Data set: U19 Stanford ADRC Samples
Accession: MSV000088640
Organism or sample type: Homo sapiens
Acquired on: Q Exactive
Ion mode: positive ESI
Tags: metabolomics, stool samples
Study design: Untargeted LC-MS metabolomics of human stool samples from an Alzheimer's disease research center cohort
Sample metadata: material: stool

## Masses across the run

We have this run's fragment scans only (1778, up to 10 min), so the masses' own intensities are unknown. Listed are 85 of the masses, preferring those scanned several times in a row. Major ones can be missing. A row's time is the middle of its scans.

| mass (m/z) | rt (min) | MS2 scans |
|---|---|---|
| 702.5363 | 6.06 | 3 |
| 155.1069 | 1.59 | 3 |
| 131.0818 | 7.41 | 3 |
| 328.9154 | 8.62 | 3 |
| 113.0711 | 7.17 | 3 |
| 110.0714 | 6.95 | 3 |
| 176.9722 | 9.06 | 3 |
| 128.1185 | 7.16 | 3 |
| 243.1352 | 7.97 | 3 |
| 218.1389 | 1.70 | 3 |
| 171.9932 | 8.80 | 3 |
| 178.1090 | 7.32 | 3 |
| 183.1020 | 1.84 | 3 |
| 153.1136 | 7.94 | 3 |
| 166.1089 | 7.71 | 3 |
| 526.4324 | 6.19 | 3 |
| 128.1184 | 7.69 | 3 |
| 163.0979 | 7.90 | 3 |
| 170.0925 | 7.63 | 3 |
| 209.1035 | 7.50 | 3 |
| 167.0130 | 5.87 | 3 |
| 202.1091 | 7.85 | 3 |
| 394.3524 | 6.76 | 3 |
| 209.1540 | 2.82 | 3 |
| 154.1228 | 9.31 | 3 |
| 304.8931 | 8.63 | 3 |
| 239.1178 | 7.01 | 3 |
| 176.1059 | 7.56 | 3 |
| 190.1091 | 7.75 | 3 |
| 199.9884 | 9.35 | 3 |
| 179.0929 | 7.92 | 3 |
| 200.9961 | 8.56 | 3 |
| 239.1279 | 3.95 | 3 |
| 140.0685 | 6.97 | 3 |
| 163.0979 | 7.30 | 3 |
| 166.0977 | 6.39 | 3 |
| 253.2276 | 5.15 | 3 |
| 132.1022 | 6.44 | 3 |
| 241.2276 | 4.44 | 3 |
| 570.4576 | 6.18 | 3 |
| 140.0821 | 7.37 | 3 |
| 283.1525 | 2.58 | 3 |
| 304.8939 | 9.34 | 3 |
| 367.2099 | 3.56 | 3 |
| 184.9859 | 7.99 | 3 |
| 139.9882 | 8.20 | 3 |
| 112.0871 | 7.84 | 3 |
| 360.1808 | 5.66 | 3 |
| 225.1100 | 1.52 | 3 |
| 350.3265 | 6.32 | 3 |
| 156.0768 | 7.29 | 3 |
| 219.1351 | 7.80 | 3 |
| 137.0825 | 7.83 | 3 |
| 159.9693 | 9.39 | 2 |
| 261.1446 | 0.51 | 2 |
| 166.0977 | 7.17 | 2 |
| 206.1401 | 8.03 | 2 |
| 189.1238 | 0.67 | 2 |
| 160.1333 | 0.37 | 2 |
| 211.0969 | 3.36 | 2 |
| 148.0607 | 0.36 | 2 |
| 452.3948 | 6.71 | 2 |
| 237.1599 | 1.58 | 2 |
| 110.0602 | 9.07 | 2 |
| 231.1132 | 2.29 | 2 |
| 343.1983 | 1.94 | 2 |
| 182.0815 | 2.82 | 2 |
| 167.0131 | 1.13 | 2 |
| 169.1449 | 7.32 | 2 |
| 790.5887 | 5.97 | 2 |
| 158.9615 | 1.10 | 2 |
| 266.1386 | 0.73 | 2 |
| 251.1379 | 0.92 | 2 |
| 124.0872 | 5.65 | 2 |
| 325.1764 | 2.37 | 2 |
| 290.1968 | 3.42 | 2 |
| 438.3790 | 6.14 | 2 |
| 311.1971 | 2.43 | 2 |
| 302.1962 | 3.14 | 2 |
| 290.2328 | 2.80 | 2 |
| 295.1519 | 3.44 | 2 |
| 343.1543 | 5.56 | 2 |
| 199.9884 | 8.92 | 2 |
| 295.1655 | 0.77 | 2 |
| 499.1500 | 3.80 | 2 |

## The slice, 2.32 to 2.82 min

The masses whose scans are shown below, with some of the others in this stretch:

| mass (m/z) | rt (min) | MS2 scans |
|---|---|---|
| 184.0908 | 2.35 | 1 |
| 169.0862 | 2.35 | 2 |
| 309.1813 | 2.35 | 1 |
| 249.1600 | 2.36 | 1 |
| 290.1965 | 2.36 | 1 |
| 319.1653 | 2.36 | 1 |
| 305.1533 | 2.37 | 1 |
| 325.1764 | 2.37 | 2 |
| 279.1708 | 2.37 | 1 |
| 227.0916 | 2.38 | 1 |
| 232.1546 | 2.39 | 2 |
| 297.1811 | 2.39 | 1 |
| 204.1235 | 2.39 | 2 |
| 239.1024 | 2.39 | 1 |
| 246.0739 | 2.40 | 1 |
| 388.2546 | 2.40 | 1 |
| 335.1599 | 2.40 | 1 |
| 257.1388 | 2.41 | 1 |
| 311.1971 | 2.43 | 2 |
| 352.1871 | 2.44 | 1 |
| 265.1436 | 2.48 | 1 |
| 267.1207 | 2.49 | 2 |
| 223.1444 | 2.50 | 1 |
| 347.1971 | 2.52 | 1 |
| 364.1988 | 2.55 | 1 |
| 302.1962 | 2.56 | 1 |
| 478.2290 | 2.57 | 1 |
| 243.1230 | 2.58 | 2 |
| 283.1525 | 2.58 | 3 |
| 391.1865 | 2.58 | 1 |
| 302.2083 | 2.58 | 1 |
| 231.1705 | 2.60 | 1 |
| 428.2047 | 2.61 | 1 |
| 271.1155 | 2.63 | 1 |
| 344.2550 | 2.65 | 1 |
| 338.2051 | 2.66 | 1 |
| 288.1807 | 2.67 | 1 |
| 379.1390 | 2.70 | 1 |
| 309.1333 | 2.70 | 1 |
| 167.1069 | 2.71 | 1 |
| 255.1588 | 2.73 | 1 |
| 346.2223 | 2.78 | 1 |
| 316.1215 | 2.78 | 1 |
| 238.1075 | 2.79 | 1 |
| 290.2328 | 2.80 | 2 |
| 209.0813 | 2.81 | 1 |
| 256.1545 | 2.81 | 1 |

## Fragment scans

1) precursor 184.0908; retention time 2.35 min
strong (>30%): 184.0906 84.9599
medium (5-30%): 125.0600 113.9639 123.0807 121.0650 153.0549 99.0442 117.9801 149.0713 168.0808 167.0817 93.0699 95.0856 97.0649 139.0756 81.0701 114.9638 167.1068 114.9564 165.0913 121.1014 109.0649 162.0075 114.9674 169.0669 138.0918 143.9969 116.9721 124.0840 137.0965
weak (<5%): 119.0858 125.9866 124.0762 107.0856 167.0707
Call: By mass alone: 123.0807 C8H11O+, 121.1014 C9H13+, 95.0856 C7H11+, 93.0699 C7H9+, 81.0701 C6H9+. No formula scored well. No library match.

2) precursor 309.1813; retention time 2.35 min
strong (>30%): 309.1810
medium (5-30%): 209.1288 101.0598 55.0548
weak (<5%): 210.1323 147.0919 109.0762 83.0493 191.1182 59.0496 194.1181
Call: Tentative composition C16H25N2O4+.

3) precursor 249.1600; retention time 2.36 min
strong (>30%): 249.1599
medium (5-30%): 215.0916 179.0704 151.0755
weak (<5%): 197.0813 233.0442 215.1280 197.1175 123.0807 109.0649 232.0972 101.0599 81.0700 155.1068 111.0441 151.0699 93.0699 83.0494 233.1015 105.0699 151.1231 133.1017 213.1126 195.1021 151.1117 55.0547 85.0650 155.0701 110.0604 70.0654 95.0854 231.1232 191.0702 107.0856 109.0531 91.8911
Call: The ion is C14H21N2O2+. This scan alone may not settle the call.

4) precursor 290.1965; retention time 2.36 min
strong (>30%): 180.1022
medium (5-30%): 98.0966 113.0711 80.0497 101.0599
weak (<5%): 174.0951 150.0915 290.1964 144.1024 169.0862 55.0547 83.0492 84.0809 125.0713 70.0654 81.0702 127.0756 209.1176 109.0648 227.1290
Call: Tentative composition C14H28NO5+. This scan alone may not settle the call. Much of the strong signal is not assigned to this ion.

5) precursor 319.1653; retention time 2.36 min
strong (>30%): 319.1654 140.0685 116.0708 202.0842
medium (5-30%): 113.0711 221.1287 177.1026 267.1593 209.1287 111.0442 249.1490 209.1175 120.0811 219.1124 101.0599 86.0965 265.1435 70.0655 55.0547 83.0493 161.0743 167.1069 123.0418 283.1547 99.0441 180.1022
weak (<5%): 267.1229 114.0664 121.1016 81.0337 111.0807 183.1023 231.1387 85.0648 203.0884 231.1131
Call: Tentative composition C17H23N2O4+. This scan alone may not settle the call.

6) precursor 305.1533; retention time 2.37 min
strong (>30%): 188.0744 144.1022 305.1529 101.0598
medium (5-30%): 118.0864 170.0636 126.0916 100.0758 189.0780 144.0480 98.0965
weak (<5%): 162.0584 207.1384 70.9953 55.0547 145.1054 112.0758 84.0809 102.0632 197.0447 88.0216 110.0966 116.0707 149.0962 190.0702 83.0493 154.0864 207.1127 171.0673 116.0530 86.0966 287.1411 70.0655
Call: Ion C13H25N2O4S+, likely [M+H]+ of C13H24N2O4S; structure open. Class: Carboxylic acids and derivatives.

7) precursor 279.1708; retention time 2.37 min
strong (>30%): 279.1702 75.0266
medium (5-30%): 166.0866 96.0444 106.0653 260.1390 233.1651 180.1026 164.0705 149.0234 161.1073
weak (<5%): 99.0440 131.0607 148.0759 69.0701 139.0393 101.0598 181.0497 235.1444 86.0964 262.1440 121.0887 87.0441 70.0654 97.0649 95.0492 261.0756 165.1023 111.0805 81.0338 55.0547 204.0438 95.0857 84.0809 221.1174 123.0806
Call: Neutral losses: CH2O2 to 233.1651. Tentative composition C15H23N2O3+.

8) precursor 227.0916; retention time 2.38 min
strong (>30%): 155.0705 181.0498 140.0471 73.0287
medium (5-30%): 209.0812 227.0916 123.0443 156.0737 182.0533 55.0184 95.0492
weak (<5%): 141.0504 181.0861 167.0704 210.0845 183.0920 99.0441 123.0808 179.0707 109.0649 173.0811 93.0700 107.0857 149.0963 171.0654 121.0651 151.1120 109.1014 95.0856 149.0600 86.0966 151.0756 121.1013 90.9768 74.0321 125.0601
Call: Neutral losses: H2O to 209.0812, C2H6O to 181.0498. [M+H]+ of C11H14O5, probably COc1cc(C(=O)CCO)cc(OC)c1O. Class: Organooxygen compounds.
Candidates for C11H14O5 [M+H]+, with the chance of each:
- COc1cc(C(=O)CCO)cc(OC)c1O: 0.73
- none of these: 0.27

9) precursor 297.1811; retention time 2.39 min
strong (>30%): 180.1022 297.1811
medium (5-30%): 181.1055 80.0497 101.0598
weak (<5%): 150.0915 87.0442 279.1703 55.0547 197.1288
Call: Tentative composition C15H25N2O4+. This scan alone may not settle the call.

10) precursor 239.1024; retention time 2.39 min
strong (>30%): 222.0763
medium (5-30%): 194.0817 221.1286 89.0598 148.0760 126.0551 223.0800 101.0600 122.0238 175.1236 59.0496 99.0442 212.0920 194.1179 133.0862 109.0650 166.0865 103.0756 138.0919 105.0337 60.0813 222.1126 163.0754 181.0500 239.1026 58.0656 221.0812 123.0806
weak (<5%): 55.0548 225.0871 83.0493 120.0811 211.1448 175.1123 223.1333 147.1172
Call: The ion is C11H15N2O4+.

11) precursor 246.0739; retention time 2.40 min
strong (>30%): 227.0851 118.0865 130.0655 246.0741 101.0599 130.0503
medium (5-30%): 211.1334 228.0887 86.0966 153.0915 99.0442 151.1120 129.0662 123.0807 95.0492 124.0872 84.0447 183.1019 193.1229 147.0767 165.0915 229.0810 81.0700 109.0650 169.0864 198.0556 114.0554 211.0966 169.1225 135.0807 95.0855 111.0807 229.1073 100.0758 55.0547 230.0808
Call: The ion is C11H13NNaO4+. This ion alone may not settle the call.

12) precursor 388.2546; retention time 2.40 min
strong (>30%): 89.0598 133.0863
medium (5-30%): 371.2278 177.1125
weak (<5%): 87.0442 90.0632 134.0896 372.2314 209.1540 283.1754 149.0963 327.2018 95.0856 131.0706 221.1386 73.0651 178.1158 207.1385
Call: Neutral losses: NH3 to 371.2278. [M+NH4]+ of C16H34O9, probably Octaethylene glycol, OCCOCCOCCOCCOCCOCCOCCOCCO. Class: Organooxygen compounds.
Candidates for C16H34O9 [M+NH4]+, with the chance of each:
- Octaethylene glycol, OCCOCCOCCOCCOCCOCCOCCOCCO: 0.90
- none of these: 0.10

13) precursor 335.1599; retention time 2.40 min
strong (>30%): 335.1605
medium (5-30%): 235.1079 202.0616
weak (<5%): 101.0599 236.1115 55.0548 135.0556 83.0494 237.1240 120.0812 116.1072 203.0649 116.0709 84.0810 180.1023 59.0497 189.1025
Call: Tentative composition C17H23N2O5+. This scan alone may not settle the call.

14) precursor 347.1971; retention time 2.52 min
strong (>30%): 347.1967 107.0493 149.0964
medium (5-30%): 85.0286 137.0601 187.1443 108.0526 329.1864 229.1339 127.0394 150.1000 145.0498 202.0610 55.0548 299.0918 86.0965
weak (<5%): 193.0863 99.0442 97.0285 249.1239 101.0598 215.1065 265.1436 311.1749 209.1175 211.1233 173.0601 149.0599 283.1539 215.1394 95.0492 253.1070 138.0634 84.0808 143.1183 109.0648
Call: Formula only (level 4): C19H26N2O4, [M+H]+.

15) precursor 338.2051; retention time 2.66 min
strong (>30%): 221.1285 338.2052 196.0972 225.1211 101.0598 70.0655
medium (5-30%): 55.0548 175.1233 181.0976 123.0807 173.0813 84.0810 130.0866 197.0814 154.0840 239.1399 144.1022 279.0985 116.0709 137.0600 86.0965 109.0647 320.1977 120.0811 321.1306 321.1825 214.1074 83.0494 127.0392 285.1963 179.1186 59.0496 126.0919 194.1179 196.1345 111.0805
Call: Ion C15H29N3NaO4+, likely [M+Na]+ of C15H29N3O4; structure open. This ion alone may not settle the call.

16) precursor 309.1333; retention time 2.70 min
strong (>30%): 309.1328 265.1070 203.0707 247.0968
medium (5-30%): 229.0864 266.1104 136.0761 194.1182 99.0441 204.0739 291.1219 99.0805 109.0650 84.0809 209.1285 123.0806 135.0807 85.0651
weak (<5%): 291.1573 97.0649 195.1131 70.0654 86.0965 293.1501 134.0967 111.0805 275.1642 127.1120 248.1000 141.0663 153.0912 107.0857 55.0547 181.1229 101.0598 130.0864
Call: Tentative composition C16H21O6+.

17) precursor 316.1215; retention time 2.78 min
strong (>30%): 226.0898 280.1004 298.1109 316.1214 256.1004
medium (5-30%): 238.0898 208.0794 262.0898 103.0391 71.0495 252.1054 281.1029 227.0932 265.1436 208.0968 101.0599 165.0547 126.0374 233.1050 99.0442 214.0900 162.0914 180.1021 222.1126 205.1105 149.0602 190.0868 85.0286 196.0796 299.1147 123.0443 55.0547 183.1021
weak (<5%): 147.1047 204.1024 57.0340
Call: Ion C14H22NO5S+, likely [M+H]+ of C14H21NO5S; structure open.

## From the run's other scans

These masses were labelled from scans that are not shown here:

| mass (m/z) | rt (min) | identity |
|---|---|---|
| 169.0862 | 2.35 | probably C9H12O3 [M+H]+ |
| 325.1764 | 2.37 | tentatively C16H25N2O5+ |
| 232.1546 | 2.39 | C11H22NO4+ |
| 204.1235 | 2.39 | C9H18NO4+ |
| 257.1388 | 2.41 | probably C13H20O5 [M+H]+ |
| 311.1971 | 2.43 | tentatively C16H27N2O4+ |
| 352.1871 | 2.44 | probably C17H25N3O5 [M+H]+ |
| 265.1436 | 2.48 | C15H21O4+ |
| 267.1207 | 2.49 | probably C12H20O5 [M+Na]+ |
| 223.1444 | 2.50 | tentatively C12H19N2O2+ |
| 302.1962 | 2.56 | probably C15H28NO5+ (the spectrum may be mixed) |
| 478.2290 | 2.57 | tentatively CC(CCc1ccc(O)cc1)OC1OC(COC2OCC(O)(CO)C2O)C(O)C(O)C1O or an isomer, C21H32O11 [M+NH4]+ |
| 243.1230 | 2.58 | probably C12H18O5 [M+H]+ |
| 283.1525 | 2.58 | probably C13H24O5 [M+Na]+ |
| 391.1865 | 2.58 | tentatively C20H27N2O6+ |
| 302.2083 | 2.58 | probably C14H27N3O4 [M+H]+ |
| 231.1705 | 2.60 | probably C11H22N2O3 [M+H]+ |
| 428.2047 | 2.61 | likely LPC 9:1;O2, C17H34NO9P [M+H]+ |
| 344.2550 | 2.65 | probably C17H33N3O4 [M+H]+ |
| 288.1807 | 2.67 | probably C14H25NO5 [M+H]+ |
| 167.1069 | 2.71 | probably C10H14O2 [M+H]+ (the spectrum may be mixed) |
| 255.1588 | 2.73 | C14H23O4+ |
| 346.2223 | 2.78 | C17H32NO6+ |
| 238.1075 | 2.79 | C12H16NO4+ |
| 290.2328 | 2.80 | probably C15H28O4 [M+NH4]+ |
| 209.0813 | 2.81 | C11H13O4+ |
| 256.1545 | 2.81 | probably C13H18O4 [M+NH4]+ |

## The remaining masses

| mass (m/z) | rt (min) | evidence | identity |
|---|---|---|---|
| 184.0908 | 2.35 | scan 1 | no label |
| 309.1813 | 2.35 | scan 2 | tentatively C16H25N2O4+ |
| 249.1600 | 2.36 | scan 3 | probably C14H21N2O2+ |
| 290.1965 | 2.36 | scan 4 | tentatively C14H28NO5+ (the spectrum may be mixed) |
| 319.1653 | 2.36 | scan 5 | tentatively C17H23N2O4+ |
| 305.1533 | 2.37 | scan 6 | probably C13H24N2O4S [M+H]+ |
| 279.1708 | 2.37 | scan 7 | tentatively C15H23N2O3+ |
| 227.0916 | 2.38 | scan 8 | likely COc1cc(C(=O)CCO)cc(OC)c1O, C11H14O5 [M+H]+ |
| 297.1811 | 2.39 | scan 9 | tentatively C15H25N2O4+ |
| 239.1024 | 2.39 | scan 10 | C11H15N2O4+ |
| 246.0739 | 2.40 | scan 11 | probably C11H13NNaO4+ |
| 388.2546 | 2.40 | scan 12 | likely Octaethylene glycol, C16H34O9 [M+NH4]+, usually a lab contaminant |
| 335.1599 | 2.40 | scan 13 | tentatively C17H23N2O5+ |
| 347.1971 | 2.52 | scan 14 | probably C19H26N2O4 [M+H]+ |
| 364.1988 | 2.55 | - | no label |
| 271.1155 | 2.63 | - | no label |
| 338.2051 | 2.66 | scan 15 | probably C15H29N3O4 [M+Na]+ |
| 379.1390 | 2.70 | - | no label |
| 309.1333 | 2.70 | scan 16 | tentatively C16H21O6+ |
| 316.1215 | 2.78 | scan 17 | probably C14H21NO5S [M+H]+ |